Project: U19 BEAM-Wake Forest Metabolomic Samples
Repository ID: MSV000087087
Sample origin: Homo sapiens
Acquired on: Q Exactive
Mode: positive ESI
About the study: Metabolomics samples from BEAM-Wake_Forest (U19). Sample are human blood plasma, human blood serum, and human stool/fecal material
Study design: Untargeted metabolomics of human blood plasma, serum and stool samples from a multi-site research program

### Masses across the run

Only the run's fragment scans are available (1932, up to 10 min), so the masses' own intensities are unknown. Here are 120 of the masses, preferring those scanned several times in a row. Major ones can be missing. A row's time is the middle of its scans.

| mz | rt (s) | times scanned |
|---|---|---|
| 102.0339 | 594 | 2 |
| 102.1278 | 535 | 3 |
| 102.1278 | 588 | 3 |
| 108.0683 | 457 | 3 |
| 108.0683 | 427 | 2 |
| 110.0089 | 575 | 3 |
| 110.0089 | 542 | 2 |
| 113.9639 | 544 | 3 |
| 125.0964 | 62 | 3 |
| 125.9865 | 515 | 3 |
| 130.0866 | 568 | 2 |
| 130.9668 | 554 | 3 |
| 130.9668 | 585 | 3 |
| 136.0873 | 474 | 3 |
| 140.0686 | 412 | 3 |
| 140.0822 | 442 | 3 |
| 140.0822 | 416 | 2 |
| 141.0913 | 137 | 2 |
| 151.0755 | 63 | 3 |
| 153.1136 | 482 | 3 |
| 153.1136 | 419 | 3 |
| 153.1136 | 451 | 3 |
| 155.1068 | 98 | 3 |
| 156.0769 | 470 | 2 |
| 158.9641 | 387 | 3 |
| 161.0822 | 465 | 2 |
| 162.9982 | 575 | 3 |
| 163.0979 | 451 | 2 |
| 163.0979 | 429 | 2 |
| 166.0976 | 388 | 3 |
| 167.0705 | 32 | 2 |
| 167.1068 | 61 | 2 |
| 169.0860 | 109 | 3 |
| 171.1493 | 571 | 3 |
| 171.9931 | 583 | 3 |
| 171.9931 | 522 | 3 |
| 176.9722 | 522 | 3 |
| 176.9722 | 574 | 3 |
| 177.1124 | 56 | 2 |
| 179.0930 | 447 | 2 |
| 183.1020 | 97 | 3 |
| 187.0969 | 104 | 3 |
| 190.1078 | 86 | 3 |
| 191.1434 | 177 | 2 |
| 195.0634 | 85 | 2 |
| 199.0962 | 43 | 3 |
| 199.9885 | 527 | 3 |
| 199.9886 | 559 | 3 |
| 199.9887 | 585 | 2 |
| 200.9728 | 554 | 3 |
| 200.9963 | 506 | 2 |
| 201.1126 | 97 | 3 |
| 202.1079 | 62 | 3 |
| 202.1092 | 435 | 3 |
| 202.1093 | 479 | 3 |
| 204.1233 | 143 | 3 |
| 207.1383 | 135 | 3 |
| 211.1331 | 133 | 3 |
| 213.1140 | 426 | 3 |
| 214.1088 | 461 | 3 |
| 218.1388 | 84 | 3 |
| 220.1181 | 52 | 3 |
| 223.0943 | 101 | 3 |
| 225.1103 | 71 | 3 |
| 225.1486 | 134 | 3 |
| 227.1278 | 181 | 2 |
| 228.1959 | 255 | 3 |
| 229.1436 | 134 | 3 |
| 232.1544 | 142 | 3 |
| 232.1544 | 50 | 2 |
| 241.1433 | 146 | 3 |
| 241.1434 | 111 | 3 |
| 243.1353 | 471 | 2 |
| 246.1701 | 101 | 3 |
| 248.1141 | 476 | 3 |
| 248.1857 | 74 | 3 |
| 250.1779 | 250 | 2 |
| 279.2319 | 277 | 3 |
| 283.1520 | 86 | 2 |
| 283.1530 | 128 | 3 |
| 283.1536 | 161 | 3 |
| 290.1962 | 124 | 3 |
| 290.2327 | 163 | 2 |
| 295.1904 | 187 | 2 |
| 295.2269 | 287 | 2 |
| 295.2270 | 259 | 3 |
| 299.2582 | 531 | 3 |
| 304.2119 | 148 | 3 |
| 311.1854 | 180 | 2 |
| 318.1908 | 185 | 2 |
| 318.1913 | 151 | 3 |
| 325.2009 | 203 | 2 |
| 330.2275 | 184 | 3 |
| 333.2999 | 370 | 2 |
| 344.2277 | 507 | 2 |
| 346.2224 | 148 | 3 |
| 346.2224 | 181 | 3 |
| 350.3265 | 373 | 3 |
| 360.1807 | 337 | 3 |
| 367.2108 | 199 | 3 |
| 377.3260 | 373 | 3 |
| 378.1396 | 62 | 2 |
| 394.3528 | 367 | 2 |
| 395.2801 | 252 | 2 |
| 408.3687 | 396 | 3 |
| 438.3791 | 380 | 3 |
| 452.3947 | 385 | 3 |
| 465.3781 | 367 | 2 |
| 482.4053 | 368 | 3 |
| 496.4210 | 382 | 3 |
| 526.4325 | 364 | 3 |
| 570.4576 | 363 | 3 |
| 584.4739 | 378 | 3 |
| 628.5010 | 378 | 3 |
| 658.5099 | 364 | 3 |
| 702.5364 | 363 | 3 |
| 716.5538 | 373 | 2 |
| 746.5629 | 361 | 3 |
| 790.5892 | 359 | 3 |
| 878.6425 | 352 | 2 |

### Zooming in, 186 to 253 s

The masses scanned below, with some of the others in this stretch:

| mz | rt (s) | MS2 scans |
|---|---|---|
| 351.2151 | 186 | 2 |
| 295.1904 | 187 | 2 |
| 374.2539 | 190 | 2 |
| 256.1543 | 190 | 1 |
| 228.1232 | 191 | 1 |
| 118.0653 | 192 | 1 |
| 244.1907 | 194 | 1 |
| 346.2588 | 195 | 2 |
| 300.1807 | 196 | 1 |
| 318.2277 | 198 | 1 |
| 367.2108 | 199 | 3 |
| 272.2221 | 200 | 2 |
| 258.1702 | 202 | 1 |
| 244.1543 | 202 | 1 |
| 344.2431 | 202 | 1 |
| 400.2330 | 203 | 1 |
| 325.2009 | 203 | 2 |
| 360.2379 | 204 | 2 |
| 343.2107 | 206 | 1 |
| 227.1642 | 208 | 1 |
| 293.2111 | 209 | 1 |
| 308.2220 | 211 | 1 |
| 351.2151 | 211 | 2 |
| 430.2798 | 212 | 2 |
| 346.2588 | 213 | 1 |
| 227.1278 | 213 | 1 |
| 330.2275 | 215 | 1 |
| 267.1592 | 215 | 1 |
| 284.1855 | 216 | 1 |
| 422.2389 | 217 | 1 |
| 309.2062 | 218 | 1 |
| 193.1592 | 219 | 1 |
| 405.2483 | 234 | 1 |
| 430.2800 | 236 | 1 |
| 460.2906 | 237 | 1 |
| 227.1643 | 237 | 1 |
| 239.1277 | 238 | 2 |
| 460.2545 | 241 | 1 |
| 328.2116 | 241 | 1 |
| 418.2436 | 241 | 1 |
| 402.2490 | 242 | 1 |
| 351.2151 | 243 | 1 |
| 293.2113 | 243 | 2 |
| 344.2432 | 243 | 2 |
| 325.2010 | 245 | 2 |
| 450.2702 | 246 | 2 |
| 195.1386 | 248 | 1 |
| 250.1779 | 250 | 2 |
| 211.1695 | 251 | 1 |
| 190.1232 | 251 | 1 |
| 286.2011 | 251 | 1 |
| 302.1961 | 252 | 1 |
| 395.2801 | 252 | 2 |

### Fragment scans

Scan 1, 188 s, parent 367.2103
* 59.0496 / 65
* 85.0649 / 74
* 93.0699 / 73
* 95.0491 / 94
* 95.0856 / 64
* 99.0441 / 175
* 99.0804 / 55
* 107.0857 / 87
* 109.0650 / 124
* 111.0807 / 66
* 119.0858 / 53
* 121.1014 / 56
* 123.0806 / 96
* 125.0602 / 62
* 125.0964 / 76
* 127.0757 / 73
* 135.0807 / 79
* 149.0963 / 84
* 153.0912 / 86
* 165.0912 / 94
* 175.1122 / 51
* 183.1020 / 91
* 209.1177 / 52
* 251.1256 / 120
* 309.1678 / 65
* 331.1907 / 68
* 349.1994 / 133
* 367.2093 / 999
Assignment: Best ion formula, uncertain: C18H32NaO6+.
Peak formulas, by exact mass: m/z 59.0496 C3H7O+; m/z 85.0649 C5H9O+; m/z 93.0699 C7H9+; m/z 95.0491 C6H7O+; m/z 95.0856 C7H11+; m/z 99.0441 C5H7O2+; m/z 99.0804 C6H11O+; m/z 107.0857 C8H11+; m/z 109.0650 C7H9O+; m/z 111.0807 C7H11O+; m/z 119.0858 C9H11+; m/z 121.1014 C9H13+; m/z 125.0602 C7H9O2+; m/z 125.0964 C8H13O+; m/z 127.0757 C7H11O2+; m/z 135.0807 C9H11O+; m/z 149.0963 C10H13O+; m/z 153.0912 C9H13O2+; m/z 165.0912 C10H13O2+; m/z 175.1122 C12H15O+; m/z 183.1020 C10H15O3+; m/z 209.1177 C12H17O3+; m/z 251.1256 C12H20NaO4+; m/z 309.1678 C15H26NaO5+ (loss of C3H6O); m/z 349.1994 C18H30NaO5+ (loss of H2O); m/z 367.2093 precursor

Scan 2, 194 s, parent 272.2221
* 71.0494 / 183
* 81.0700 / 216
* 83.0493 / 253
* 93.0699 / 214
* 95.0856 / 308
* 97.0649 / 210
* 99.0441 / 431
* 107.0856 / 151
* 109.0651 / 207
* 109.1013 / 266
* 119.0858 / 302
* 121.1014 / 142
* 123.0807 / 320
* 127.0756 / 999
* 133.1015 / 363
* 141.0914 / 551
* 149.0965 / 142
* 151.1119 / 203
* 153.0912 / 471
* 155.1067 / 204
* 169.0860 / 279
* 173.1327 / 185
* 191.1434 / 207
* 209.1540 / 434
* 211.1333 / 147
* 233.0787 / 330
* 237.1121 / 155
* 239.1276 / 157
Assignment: Ion C15H30NO3+, likely [M+NH4]+ of C15H26O3; structure open.
Peak formulas, by exact mass: m/z 71.0494 C4H7O+; m/z 81.0700 C6H9+; m/z 83.0493 C5H7O+; m/z 93.0699 C7H9+; m/z 95.0856 C7H11+; m/z 97.0649 C6H9O+; m/z 99.0441 C5H7O2+; m/z 107.0856 C8H11+; m/z 109.0651 C7H9O+; m/z 109.1013 C8H13+; m/z 119.0858 C9H11+; m/z 121.1014 C9H13+; m/z 127.0756 C7H11O2+; m/z 133.1015 C10H13+; m/z 141.0914 C8H13O2+; m/z 149.0965 C10H13O+; m/z 155.1067 C9H15O2+; m/z 173.1327 C13H17+; m/z 191.1434 C13H19O+; m/z 209.1540 C13H21O2+

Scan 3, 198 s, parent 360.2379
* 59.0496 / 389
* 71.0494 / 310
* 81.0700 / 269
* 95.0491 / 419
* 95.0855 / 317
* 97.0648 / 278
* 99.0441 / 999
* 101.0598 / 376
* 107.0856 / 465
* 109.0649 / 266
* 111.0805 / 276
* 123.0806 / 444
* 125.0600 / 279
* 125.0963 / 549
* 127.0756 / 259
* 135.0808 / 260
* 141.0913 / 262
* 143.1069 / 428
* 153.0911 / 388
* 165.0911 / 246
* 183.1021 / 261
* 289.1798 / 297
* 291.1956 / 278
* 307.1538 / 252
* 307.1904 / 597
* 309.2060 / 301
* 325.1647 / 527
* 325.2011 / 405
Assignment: Ion C18H34NO6+, likely [M+NH4]+ of C18H30O6; structure open.
Peak formulas, by exact mass: m/z 59.0496 C3H7O+; m/z 71.0494 C4H7O+; m/z 81.0700 C6H9+; m/z 95.0491 C6H7O+; m/z 95.0855 C7H11+; m/z 97.0648 C6H9O+; m/z 99.0441 C5H7O2+; m/z 101.0598 C5H9O2+; m/z 107.0856 C8H11+; m/z 109.0649 C7H9O+; m/z 111.0805 C7H11O+; m/z 125.0600 C7H9O2+; m/z 125.0963 C8H13O+; m/z 127.0756 C7H11O2+; m/z 135.0808 C9H11O+; m/z 141.0913 C8H13O2+; m/z 143.1069 C8H15O2+; m/z 153.0911 C9H13O2+; m/z 165.0911 C10H13O2+; m/z 183.1021 C10H15O3+; m/z 289.1798 C18H25O3+; m/z 307.1904 C18H27O4+ (loss of 2 H2O + NH3); m/z 325.2011 C18H29O5+ (loss of H2O + NH3)

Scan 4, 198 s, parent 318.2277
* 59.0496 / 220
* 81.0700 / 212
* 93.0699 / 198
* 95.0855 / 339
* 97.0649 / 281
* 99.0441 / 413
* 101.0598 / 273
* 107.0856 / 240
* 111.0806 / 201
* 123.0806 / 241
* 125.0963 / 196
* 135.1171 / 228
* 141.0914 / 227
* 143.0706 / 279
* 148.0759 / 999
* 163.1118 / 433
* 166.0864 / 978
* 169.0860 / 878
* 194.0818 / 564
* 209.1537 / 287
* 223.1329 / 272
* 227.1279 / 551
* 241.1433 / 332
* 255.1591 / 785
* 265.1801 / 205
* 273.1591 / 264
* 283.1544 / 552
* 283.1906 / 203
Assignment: Best ion formula, uncertain: C16H32NO5+.
Peak formulas, by exact mass: m/z 59.0496 C3H7O+; m/z 81.0700 C6H9+; m/z 93.0699 C7H9+; m/z 95.0855 C7H11+; m/z 97.0649 C6H9O+; m/z 99.0441 C5H7O2+; m/z 101.0598 C5H9O2+; m/z 107.0856 C8H11+; m/z 111.0806 C7H11O+; m/z 125.0963 C8H13O+; m/z 135.1171 C10H15+; m/z 141.0914 C8H13O2+; m/z 143.0706 C7H11O3+; m/z 148.0759 C9H10NO+; m/z 163.1118 C11H15O+; m/z 166.0864 C9H12NO2+; m/z 169.0860 C9H13O3+; m/z 209.1537 C13H21O2+; m/z 223.1329 C13H19O3+; m/z 241.1433 C13H21O4+; m/z 255.1591 C14H23O4+; m/z 265.1801 C16H25O3+ (loss of 2 H2O + NH3); m/z 283.1906 C16H27O4+ (loss of H2O + NH3)

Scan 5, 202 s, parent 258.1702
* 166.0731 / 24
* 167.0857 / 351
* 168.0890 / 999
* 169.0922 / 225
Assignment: Composition C13H24NO4+; not identified further. This scan alone may not settle the call. Some main peaks are unassigned, so the spectrum may be mixed.

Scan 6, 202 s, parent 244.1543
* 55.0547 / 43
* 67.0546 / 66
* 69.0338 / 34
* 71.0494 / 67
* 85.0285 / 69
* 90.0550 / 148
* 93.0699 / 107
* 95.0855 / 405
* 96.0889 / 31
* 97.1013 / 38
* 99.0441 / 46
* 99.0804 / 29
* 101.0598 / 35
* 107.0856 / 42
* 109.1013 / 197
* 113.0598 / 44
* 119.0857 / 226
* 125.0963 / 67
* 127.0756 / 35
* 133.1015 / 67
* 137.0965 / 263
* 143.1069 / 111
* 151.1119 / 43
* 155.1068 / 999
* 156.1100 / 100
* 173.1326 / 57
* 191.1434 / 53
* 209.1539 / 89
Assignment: Composition C12H22NO4+; not identified further.
Peak formulas, by exact mass: m/z 55.0547 C4H7+; m/z 67.0546 C5H7+; m/z 71.0494 C4H7O+; m/z 85.0285 C4H5O2+; m/z 90.0550 C3H8NO2+; m/z 93.0699 C7H9+; m/z 95.0855 C7H11+; m/z 99.0441 C5H7O2+; m/z 107.0856 C8H11+; m/z 109.1013 C8H13+; m/z 113.0598 C6H9O2+; m/z 119.0857 C9H11+; m/z 125.0963 C8H13O+; m/z 133.1015 C10H13+; m/z 137.0965 C9H13O+; m/z 143.1069 C8H15O2+; m/z 151.1119 C10H15O+ (loss of C2H7NO3); m/z 155.1068 C9H15O2+ (loss of C3H7NO2)

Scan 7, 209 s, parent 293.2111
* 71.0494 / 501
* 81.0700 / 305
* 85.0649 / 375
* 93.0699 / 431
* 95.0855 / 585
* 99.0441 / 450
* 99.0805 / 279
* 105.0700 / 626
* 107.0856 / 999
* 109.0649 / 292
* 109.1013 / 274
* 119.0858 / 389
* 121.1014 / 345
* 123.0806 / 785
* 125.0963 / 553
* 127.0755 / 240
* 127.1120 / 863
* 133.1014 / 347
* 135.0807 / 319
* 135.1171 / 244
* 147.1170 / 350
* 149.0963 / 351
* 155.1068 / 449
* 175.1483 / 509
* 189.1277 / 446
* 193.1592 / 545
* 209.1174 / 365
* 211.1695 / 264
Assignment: Composition C18H29O3+; not identified further.
Peak formulas, by exact mass: m/z 71.0494 C4H7O+; m/z 81.0700 C6H9+; m/z 85.0649 C5H9O+; m/z 93.0699 C7H9+; m/z 95.0855 C7H11+; m/z 99.0441 C5H7O2+; m/z 99.0805 C6H11O+; m/z 105.0700 C8H9+; m/z 107.0856 C8H11+; m/z 109.0649 C7H9O+; m/z 109.1013 C8H13+; m/z 119.0858 C9H11+; m/z 121.1014 C9H13+; m/z 125.0963 C8H13O+; m/z 127.0755 C7H11O2+; m/z 127.1120 C8H15O+; m/z 133.1014 C10H13+; m/z 135.0807 C9H11O+; m/z 135.1171 C10H15+; m/z 147.1170 C11H15+; m/z 149.0963 C10H13O+; m/z 155.1068 C9H15O2+; m/z 175.1483 C13H19+; m/z 189.1277 C13H17O+; m/z 193.1592 C13H21O+; m/z 209.1174 C12H17O3+ (loss of C6H12); m/z 211.1695 C13H23O2+ (loss of C5H6O)

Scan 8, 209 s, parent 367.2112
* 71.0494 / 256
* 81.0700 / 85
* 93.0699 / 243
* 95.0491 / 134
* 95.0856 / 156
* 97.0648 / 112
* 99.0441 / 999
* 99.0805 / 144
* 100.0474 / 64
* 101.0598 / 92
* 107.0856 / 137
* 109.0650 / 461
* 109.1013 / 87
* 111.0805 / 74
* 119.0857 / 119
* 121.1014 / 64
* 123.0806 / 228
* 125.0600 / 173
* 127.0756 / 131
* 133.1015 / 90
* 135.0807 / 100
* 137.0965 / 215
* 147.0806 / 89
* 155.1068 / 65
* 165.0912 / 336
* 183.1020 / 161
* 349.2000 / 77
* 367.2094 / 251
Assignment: Best ion formula, uncertain: C20H31O6+.
Peak formulas, by exact mass: m/z 71.0494 C4H7O+; m/z 81.0700 C6H9+; m/z 93.0699 C7H9+; m/z 95.0491 C6H7O+; m/z 95.0856 C7H11+; m/z 97.0648 C6H9O+; m/z 99.0441 C5H7O2+; m/z 99.0805 C6H11O+; m/z 101.0598 C5H9O2+; m/z 107.0856 C8H11+; m/z 109.0650 C7H9O+; m/z 109.1013 C8H13+; m/z 111.0805 C7H11O+; m/z 119.0857 C9H11+; m/z 121.1014 C9H13+; m/z 125.0600 C7H9O2+; m/z 127.0756 C7H11O2+; m/z 133.1015 C10H13+; m/z 135.0807 C9H11O+; m/z 137.0965 C9H13O+; m/z 147.0806 C10H11O+; m/z 155.1068 C9H15O2+; m/z 165.0912 C10H13O2+; m/z 183.1020 C10H15O3+; m/z 367.2094 precursor

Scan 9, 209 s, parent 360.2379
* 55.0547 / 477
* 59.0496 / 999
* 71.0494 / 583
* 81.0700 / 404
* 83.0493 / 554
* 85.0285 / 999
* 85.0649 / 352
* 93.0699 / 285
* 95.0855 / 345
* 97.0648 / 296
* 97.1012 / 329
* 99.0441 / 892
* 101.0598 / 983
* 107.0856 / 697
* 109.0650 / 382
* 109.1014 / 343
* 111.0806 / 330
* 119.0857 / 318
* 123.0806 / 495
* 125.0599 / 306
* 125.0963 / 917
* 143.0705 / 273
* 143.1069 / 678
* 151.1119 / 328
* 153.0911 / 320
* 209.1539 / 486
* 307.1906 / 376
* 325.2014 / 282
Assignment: Composition C18H34NO6+; not identified further.
Peak formulas, by exact mass: m/z 55.0547 C4H7+; m/z 59.0496 C3H7O+; m/z 71.0494 C4H7O+; m/z 81.0700 C6H9+; m/z 83.0493 C5H7O+; m/z 85.0285 C4H5O2+; m/z 85.0649 C5H9O+; m/z 93.0699 C7H9+; m/z 95.0855 C7H11+; m/z 97.0648 C6H9O+; m/z 97.1012 C7H13+; m/z 99.0441 C5H7O2+; m/z 101.0598 C5H9O2+; m/z 107.0856 C8H11+; m/z 109.0650 C7H9O+; m/z 109.1014 C8H13+; m/z 111.0806 C7H11O+; m/z 119.0857 C9H11+; m/z 125.0599 C7H9O2+; m/z 125.0963 C8H13O+; m/z 143.0705 C7H11O3+; m/z 143.1069 C8H15O2+; m/z 151.1119 C10H15O+; m/z 153.0911 C9H13O2+; m/z 209.1539 C13H21O2+; m/z 307.1906 C18H27O4+ (loss of 2 H2O + NH3); m/z 325.2014 C18H29O5+ (loss of H2O + NH3)

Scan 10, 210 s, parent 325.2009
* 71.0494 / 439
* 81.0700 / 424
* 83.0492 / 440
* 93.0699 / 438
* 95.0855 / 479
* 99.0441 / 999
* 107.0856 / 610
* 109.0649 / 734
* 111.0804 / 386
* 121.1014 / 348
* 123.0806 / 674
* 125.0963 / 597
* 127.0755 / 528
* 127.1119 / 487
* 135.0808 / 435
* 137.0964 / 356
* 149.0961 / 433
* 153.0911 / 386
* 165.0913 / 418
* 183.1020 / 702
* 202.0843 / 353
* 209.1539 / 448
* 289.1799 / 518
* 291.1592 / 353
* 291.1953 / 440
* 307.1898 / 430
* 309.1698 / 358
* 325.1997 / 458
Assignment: Elutes with scan 3, and together they fit one molecule, C18H30O6, as [M+NH4]+ there and [M+H-H2O]+ here. So this ion is probably C18H29O5+.
Peak formulas, by exact mass: m/z 71.0494 C4H7O+; m/z 81.0700 C6H9+; m/z 83.0492 C5H7O+; m/z 93.0699 C7H9+; m/z 95.0855 C7H11+; m/z 99.0441 C5H7O2+; m/z 107.0856 C8H11+; m/z 109.0649 C7H9O+; m/z 111.0804 C7H11O+; m/z 121.1014 C9H13+; m/z 125.0963 C8H13O+; m/z 127.0755 C7H11O2+; m/z 127.1119 C8H15O+; m/z 135.0808 C9H11O+; m/z 137.0964 C9H13O+; m/z 149.0961 C10H13O+; m/z 153.0911 C9H13O2+; m/z 165.0913 C10H13O2+; m/z 183.1020 C10H15O3+; m/z 209.1539 C13H21O2+; m/z 289.1799 C18H25O3+ (loss of 2 H2O); m/z 291.1592 C17H23O4+; m/z 307.1898 C18H27O4+ (loss of H2O); m/z 309.1698 C17H25O5+ (loss of CH4); m/z 325.1997 precursor

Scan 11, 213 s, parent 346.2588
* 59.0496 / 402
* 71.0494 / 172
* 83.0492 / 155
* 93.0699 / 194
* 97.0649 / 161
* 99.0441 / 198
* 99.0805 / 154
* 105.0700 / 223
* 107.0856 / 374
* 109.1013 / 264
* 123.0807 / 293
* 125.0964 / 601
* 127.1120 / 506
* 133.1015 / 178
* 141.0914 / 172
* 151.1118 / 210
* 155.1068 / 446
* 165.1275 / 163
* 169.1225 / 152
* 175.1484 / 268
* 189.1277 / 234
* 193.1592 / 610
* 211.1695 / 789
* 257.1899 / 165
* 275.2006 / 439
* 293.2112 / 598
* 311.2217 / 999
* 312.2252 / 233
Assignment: Ion C18H36NO5+, likely [M+NH4]+ of C18H32O5; structure open.
Peak formulas, by exact mass: m/z 59.0496 C3H7O+; m/z 71.0494 C4H7O+; m/z 83.0492 C5H7O+; m/z 93.0699 C7H9+; m/z 97.0649 C6H9O+; m/z 99.0441 C5H7O2+; m/z 99.0805 C6H11O+; m/z 105.0700 C8H9+; m/z 107.0856 C8H11+; m/z 109.1013 C8H13+; m/z 125.0964 C8H13O+; m/z 127.1120 C8H15O+; m/z 133.1015 C10H13+; m/z 141.0914 C8H13O2+; m/z 151.1118 C10H15O+; m/z 155.1068 C9H15O2+; m/z 165.1275 C11H17O+; m/z 169.1225 C10H17O2+; m/z 175.1484 C13H19+; m/z 189.1277 C13H17O+; m/z 211.1695 C13H23O2+; m/z 257.1899 C18H25O+; m/z 275.2006 C18H27O2+; m/z 293.2112 C18H29O3+ (loss of 2 H2O + NH3); m/z 311.2217 C18H31O4+ (loss of H2O + NH3)

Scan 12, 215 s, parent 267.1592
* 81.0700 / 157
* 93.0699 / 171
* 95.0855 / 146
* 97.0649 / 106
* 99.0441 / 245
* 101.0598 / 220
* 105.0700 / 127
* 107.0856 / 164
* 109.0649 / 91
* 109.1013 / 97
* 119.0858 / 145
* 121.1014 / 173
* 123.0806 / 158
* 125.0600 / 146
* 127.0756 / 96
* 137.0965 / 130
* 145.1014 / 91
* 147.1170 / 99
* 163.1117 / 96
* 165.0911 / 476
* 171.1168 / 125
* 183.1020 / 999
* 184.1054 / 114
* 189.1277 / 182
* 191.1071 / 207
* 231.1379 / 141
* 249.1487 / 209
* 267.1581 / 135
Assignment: Composition C15H23O4+; not identified further.
Peak formulas, by exact mass: m/z 81.0700 C6H9+; m/z 93.0699 C7H9+; m/z 95.0855 C7H11+; m/z 97.0649 C6H9O+; m/z 99.0441 C5H7O2+; m/z 101.0598 C5H9O2+; m/z 105.0700 C8H9+; m/z 107.0856 C8H11+; m/z 109.0649 C7H9O+; m/z 109.1013 C8H13+; m/z 119.0858 C9H11+; m/z 121.1014 C9H13+; m/z 125.0600 C7H9O2+; m/z 127.0756 C7H11O2+; m/z 137.0965 C9H13O+; m/z 145.1014 C11H13+; m/z 147.1170 C11H15+; m/z 163.1117 C11H15O+; m/z 165.0911 C10H13O2+; m/z 171.1168 C13H15+; m/z 183.1020 C10H15O3+ (loss of C5H8O); m/z 189.1277 C13H17O+ (loss of C2H6O3); m/z 191.1071 C12H15O2+ (loss of C3H8O2); m/z 231.1379 C15H19O2+ (loss of 2 H2O); m/z 249.1487 C15H21O3+ (loss of H2O); m/z 267.1581 precursor

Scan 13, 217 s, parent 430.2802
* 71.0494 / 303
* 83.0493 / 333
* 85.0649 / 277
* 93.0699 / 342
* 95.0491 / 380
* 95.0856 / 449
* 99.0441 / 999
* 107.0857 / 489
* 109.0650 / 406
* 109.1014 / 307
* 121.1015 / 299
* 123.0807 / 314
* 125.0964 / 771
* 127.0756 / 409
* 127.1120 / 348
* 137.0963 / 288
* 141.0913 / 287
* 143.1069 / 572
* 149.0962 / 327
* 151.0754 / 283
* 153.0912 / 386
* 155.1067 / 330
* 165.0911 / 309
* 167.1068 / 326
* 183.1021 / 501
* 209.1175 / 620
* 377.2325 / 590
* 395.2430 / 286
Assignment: Composition C22H40NO7+; not identified further.
Peak formulas, by exact mass: m/z 71.0494 C4H7O+; m/z 83.0493 C5H7O+; m/z 85.0649 C5H9O+; m/z 93.0699 C7H9+; m/z 95.0491 C6H7O+; m/z 95.0856 C7H11+; m/z 99.0441 C5H7O2+; m/z 107.0857 C8H11+; m/z 109.0650 C7H9O+; m/z 109.1014 C8H13+; m/z 121.1015 C9H13+; m/z 125.0964 C8H13O+; m/z 127.0756 C7H11O2+; m/z 127.1120 C8H15O+; m/z 137.0963 C9H13O+; m/z 141.0913 C8H13O2+; m/z 143.1069 C8H15O2+; m/z 149.0962 C10H13O+; m/z 151.0754 C9H11O2+; m/z 153.0912 C9H13O2+; m/z 155.1067 C9H15O2+; m/z 165.0911 C10H13O2+; m/z 167.1068 C10H15O2+; m/z 183.1021 C10H15O3+; m/z 209.1175 C12H17O3+; m/z 377.2325 C22H33O5+ (loss of 2 H2O + NH3); m/z 395.2430 C22H35O6+ (loss of H2O + NH3)

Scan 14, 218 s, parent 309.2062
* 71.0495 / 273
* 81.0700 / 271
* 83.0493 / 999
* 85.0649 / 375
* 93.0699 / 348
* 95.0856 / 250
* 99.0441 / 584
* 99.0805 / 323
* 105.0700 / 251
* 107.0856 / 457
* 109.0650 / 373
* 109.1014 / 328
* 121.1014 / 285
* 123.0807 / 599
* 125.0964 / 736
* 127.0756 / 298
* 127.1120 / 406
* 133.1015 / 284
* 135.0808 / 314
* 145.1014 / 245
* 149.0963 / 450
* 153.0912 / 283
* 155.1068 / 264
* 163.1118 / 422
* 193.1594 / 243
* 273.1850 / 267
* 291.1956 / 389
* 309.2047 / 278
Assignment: Composition C18H29O4+; not identified further.
Peak formulas, by exact mass: m/z 71.0495 C4H7O+; m/z 81.0700 C6H9+; m/z 83.0493 C5H7O+; m/z 85.0649 C5H9O+; m/z 93.0699 C7H9+; m/z 95.0856 C7H11+; m/z 99.0441 C5H7O2+; m/z 99.0805 C6H11O+; m/z 105.0700 C8H9+; m/z 107.0856 C8H11+; m/z 109.0650 C7H9O+; m/z 109.1014 C8H13+; m/z 121.1014 C9H13+; m/z 125.0964 C8H13O+; m/z 127.0756 C7H11O2+; m/z 127.1120 C8H15O+; m/z 133.1015 C10H13+; m/z 135.0808 C9H11O+; m/z 145.1014 C11H13+; m/z 149.0963 C10H13O+; m/z 153.0912 C9H13O2+; m/z 155.1068 C9H15O2+; m/z 163.1118 C11H15O+; m/z 193.1594 C13H21O+; m/z 273.1850 C18H25O2+ (loss of 2 H2O); m/z 291.1956 C18H27O3+ (loss of H2O); m/z 309.2047 precursor

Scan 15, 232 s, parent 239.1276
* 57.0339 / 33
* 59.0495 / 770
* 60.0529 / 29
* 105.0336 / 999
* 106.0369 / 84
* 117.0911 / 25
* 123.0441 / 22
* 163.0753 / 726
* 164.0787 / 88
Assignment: Ion C13H19O4+, likely [M+H]+ of C13H18O4; structure open.
Possible structures for C13H18O4 [M+H]+ (probability): 1-(1-hydroxypropan-2-yloxy)propan-2-yl benzoate, CC(CO)OCC(C)OC(=O)c1ccccc1: 0.05; 3-(3-hydroxypropoxy)propyl benzoate, O=C(OCCCOCCCO)c1ccccc1: 0.04; 1-(2-hydroxypropoxy)propan-2-yl benzoate, CC(O)COCC(C)OC(=O)c1ccccc1: 0.03; none of these: 0.88
Peak formulas, by exact mass: m/z 59.0495 C3H7O+; m/z 105.0336 C7H5O+; m/z 163.0753 C10H11O2+ (loss of C3H8O2)

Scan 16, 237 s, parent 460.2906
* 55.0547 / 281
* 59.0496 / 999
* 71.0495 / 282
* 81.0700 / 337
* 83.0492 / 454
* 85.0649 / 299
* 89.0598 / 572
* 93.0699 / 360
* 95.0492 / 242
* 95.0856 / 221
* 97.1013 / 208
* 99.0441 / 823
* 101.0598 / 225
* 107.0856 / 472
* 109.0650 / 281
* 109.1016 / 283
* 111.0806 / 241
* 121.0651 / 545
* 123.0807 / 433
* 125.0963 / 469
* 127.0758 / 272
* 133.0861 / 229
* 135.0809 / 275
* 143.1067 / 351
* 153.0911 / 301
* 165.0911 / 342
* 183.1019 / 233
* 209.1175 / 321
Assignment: Ion C23H42NO8+, likely [M+NH4]+ of C23H38O8; structure open.
Peak formulas, by exact mass: m/z 55.0547 C4H7+; m/z 59.0496 C3H7O+; m/z 71.0495 C4H7O+; m/z 81.0700 C6H9+; m/z 83.0492 C5H7O+; m/z 85.0649 C5H9O+; m/z 89.0598 C4H9O2+; m/z 93.0699 C7H9+; m/z 95.0492 C6H7O+; m/z 95.0856 C7H11+; m/z 97.1013 C7H13+; m/z 99.0441 C5H7O2+; m/z 101.0598 C5H9O2+; m/z 107.0856 C8H11+; m/z 109.0650 C7H9O+; m/z 109.1016 C8H13+; m/z 111.0806 C7H11O+; m/z 121.0651 C8H9O+; m/z 125.0963 C8H13O+; m/z 127.0758 C7H11O2+; m/z 133.0861 C6H13O3+; m/z 135.0809 C9H11O+; m/z 143.1067 C8H15O2+; m/z 153.0911 C9H13O2+; m/z 165.0911 C10H13O2+; m/z 183.1019 C10H15O3+; m/z 209.1175 C12H17O3+

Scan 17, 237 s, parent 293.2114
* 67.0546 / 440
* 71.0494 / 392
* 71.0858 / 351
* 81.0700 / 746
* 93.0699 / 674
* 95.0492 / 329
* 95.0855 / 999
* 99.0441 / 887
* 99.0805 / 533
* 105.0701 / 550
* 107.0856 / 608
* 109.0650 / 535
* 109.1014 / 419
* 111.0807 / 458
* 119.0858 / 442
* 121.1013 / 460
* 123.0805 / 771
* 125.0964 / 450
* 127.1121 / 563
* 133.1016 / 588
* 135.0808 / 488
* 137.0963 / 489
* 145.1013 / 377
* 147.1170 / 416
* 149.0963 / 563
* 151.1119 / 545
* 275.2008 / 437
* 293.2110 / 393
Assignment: Composition C18H29O3+; not identified further.
Peak formulas, by exact mass: m/z 67.0546 C5H7+; m/z 71.0494 C4H7O+; m/z 71.0858 C5H11+; m/z 81.0700 C6H9+; m/z 93.0699 C7H9+; m/z 95.0492 C6H7O+; m/z 95.0855 C7H11+; m/z 99.0441 C5H7O2+; m/z 99.0805 C6H11O+; m/z 105.0701 C8H9+; m/z 107.0856 C8H11+; m/z 109.0650 C7H9O+; m/z 109.1014 C8H13+; m/z 111.0807 C7H11O+; m/z 119.0858 C9H11+; m/z 121.1013 C9H13+; m/z 125.0964 C8H13O+; m/z 127.1121 C8H15O+; m/z 133.1016 C10H13+; m/z 135.0808 C9H11O+; m/z 137.0963 C9H13O+; m/z 145.1013 C11H13+; m/z 147.1170 C11H15+; m/z 149.0963 C10H13O+; m/z 151.1119 C10H15O+; m/z 275.2008 C18H27O2+ (loss of H2O); m/z 293.2110 precursor

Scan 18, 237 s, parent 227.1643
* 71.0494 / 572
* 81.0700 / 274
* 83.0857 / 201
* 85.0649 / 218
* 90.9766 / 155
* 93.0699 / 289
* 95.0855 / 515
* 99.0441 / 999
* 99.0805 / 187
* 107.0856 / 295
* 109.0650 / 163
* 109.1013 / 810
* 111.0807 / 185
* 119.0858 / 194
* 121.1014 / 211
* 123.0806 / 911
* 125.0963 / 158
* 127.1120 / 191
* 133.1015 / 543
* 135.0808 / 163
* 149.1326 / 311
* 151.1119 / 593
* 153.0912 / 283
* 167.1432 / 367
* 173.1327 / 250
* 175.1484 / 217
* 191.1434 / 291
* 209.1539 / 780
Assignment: Composition C13H23O3+; not identified further.
Peak formulas, by exact mass: m/z 71.0494 C4H7O+; m/z 81.0700 C6H9+; m/z 83.0857 C6H11+; m/z 85.0649 C5H9O+; m/z 93.0699 C7H9+; m/z 95.0855 C7H11+; m/z 99.0441 C5H7O2+; m/z 99.0805 C6H11O+; m/z 107.0856 C8H11+; m/z 109.0650 C7H9O+; m/z 109.1013 C8H13+; m/z 111.0807 C7H11O+; m/z 119.0858 C9H11+; m/z 121.1014 C9H13+; m/z 125.0963 C8H13O+; m/z 127.1120 C8H15O+; m/z 133.1015 C10H13+; m/z 149.1326 C11H17+ (loss of C2H6O3); m/z 151.1119 C10H15O+ (loss of C3H8O2); m/z 153.0912 C9H13O2+ (loss of C4H10O); m/z 167.1432 C11H19O+ (loss of C2H4O2); m/z 173.1327 C13H17+ (loss of 3 H2O); m/z 191.1434 C13H19O+ (loss of 2 H2O); m/z 209.1539 C13H21O2+ (loss of H2O)

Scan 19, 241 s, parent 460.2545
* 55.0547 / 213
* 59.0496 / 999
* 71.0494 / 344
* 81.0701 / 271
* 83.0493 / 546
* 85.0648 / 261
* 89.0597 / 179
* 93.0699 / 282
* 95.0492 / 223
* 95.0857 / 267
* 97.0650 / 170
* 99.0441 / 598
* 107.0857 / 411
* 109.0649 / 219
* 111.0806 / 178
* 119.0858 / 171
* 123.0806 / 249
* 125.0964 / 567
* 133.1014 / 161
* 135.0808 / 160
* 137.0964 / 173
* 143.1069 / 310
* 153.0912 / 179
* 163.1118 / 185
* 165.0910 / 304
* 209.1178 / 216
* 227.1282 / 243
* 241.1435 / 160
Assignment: Best ion formula, uncertain: C22H38NO9+.
Peak formulas, by exact mass: m/z 55.0547 C4H7+; m/z 59.0496 C3H7O+; m/z 71.0494 C4H7O+; m/z 81.0701 C6H9+; m/z 83.0493 C5H7O+; m/z 85.0648 C5H9O+; m/z 89.0597 C4H9O2+; m/z 93.0699 C7H9+; m/z 95.0492 C6H7O+; m/z 95.0857 C7H11+; m/z 97.0650 C6H9O+; m/z 99.0441 C5H7O2+; m/z 107.0857 C8H11+; m/z 109.0649 C7H9O+; m/z 111.0806 C7H11O+; m/z 119.0858 C9H11+; m/z 125.0964 C8H13O+; m/z 133.1014 C10H13+; m/z 135.0808 C9H11O+; m/z 137.0964 C9H13O+; m/z 143.1069 C8H15O2+; m/z 153.0912 C9H13O2+; m/z 163.1118 C11H15O+; m/z 165.0910 C10H13O2+; m/z 209.1178 C12H17O3+; m/z 227.1282 C12H19O4+; m/z 241.1435 C13H21O4+

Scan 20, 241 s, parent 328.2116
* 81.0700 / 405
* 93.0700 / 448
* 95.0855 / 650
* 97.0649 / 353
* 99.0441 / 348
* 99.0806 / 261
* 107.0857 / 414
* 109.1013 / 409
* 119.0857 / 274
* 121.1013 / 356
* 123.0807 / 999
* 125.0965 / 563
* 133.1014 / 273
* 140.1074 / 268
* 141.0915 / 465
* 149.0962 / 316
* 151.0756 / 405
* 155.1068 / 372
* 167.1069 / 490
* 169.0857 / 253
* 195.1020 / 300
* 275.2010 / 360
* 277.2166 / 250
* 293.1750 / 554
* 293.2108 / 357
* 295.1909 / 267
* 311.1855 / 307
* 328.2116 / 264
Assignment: Best ion formula, uncertain: C17H30NO5+.
Peak formulas, by exact mass: m/z 81.0700 C6H9+; m/z 93.0700 C7H9+; m/z 95.0855 C7H11+; m/z 97.0649 C6H9O+; m/z 99.0441 C5H7O2+; m/z 99.0806 C6H11O+; m/z 107.0857 C8H11+; m/z 109.1013 C8H13+; m/z 119.0857 C9H11+; m/z 121.1013 C9H13+; m/z 125.0965 C8H13O+; m/z 133.1014 C10H13+; m/z 141.0915 C8H13O2+; m/z 149.0962 C10H13O+; m/z 151.0756 C9H11O2+; m/z 155.1068 C9H15O2+; m/z 167.1069 C10H15O2+; m/z 169.0857 C9H13O3+; m/z 195.1020 C11H15O3+; m/z 293.1750 C17H25O4+ (loss of H2O + NH3); m/z 311.1855 C17H27O5+ (loss of NH3); m/z 328.2116 precursor

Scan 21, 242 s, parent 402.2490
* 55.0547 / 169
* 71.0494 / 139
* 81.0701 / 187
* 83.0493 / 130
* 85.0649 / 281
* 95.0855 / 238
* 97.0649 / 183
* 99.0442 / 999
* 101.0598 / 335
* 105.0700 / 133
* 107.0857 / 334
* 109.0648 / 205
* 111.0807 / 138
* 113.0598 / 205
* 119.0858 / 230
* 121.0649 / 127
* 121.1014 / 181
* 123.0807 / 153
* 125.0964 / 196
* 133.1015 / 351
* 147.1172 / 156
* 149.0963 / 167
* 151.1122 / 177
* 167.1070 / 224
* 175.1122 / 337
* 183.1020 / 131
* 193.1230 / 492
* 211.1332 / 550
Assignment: Best ion formula, uncertain: C20H36NO7+.
Peak formulas, by exact mass: m/z 55.0547 C4H7+; m/z 71.0494 C4H7O+; m/z 81.0701 C6H9+; m/z 83.0493 C5H7O+; m/z 85.0649 C5H9O+; m/z 95.0855 C7H11+; m/z 97.0649 C6H9O+; m/z 99.0442 C5H7O2+; m/z 101.0598 C5H9O2+; m/z 105.0700 C8H9+; m/z 107.0857 C8H11+; m/z 109.0648 C7H9O+; m/z 111.0807 C7H11O+; m/z 113.0598 C6H9O2+; m/z 119.0858 C9H11+; m/z 121.0649 C8H9O+; m/z 121.1014 C9H13+; m/z 125.0964 C8H13O+; m/z 133.1015 C10H13+; m/z 147.1172 C11H15+; m/z 149.0963 C10H13O+; m/z 151.1122 C10H15O+; m/z 167.1070 C10H15O2+; m/z 175.1122 C12H15O+; m/z 183.1020 C10H15O3+; m/z 193.1230 C12H17O2+; m/z 211.1332 C12H19O3+

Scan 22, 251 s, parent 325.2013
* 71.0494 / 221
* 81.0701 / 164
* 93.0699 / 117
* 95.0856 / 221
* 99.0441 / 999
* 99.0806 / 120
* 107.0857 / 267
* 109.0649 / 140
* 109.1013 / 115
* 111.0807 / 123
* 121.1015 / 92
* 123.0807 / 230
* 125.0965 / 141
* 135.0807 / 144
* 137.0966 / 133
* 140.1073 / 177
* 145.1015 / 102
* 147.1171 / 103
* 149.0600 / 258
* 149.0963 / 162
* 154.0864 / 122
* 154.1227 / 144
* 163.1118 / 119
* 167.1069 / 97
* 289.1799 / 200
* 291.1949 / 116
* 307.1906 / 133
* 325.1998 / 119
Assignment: Best ion formula, uncertain: C18H29O5+.
Peak formulas, by exact mass: m/z 71.0494 C4H7O+; m/z 81.0701 C6H9+; m/z 93.0699 C7H9+; m/z 95.0856 C7H11+; m/z 99.0441 C5H7O2+; m/z 99.0806 C6H11O+; m/z 107.0857 C8H11+; m/z 109.0649 C7H9O+; m/z 109.1013 C8H13+; m/z 111.0807 C7H11O+; m/z 121.1015 C9H13+; m/z 125.0965 C8H13O+; m/z 135.0807 C9H11O+; m/z 137.0966 C9H13O+; m/z 145.1015 C11H13+; m/z 147.1171 C11H15+; m/z 149.0600 C9H9O2+; m/z 149.0963 C10H13O+; m/z 163.1118 C11H15O+; m/z 167.1069 C10H15O2+; m/z 289.1799 C18H25O3+ (loss of 2 H2O); m/z 307.1906 C18H27O4+ (loss of H2O); m/z 325.1998 precursor

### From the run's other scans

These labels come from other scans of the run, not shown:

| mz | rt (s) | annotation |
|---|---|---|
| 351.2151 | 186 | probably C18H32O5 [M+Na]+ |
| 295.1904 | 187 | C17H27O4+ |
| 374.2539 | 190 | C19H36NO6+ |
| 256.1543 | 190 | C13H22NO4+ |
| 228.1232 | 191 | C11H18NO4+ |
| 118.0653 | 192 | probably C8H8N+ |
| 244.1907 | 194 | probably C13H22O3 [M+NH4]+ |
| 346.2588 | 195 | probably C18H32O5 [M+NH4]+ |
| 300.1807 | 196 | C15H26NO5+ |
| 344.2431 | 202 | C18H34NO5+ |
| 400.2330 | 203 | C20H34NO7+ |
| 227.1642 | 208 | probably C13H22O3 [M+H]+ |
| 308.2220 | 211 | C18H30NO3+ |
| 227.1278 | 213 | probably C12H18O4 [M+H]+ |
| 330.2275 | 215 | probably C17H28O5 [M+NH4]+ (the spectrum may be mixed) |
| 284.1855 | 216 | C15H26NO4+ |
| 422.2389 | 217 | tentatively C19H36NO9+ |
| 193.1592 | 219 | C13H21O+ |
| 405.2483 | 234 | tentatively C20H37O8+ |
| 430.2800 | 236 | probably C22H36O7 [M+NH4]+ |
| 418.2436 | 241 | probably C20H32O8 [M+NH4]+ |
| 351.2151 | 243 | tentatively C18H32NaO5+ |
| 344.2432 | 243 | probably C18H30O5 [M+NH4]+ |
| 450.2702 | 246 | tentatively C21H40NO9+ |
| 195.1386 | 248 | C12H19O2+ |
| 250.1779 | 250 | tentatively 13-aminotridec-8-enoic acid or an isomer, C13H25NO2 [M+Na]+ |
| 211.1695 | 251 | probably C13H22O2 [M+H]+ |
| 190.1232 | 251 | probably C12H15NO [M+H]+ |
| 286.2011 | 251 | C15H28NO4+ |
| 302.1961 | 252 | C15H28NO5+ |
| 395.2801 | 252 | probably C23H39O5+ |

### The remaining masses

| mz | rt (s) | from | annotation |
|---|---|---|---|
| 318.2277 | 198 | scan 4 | tentatively C16H32NO5+ |
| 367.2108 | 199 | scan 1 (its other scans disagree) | tentatively C18H32NaO6+ |
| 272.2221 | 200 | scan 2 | probably C15H26O3 [M+NH4]+ |
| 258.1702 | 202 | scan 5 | probably C13H24NO4+ (the spectrum may be mixed) |
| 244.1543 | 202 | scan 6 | C12H22NO4+ |
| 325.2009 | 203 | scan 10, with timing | probably [M+H-H2O]+ of the molecule that gives 360.2379 (C18H30O6) |
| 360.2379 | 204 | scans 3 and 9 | probably C18H30O6 [M+NH4]+ |
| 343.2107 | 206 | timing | probably [M+H]+ of the molecule that gives 360.2379 (C18H30O6) |
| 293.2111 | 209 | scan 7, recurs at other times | C18H29O3+ (perhaps background, or a peak's tail) |
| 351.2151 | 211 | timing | probably [M+Na]+ of the molecule that gives 346.2588 (C18H32O5) |
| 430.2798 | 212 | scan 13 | C22H40NO7+ |
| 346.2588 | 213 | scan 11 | probably C18H32O5 [M+NH4]+ |
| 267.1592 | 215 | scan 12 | C15H23O4+ |
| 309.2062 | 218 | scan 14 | C18H29O4+ |
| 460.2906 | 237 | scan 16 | probably C23H38O8 [M+NH4]+ |
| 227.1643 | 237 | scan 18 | C13H23O3+ |
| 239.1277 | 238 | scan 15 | probably C13H18O4 [M+H]+ |
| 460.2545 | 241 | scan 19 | tentatively C22H38NO9+ |
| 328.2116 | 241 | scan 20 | tentatively C17H30NO5+ |
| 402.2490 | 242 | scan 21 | tentatively C20H36NO7+ |
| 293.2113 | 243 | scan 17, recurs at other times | C18H29O3+ (perhaps background, or a peak's tail) |
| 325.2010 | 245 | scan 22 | tentatively C18H29O5+ |

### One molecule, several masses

- At 204 s, 3 masses probably come from one molecule, C18H30O6: 360.2379 [M+NH4]+, 343.2107 [M+H]+ and 325.2009 [M+H-H2O]+.
- At 213 s, 2 masses probably come from one molecule, C18H32O5: 346.2588 [M+NH4]+ and 351.2151 [M+Na]+.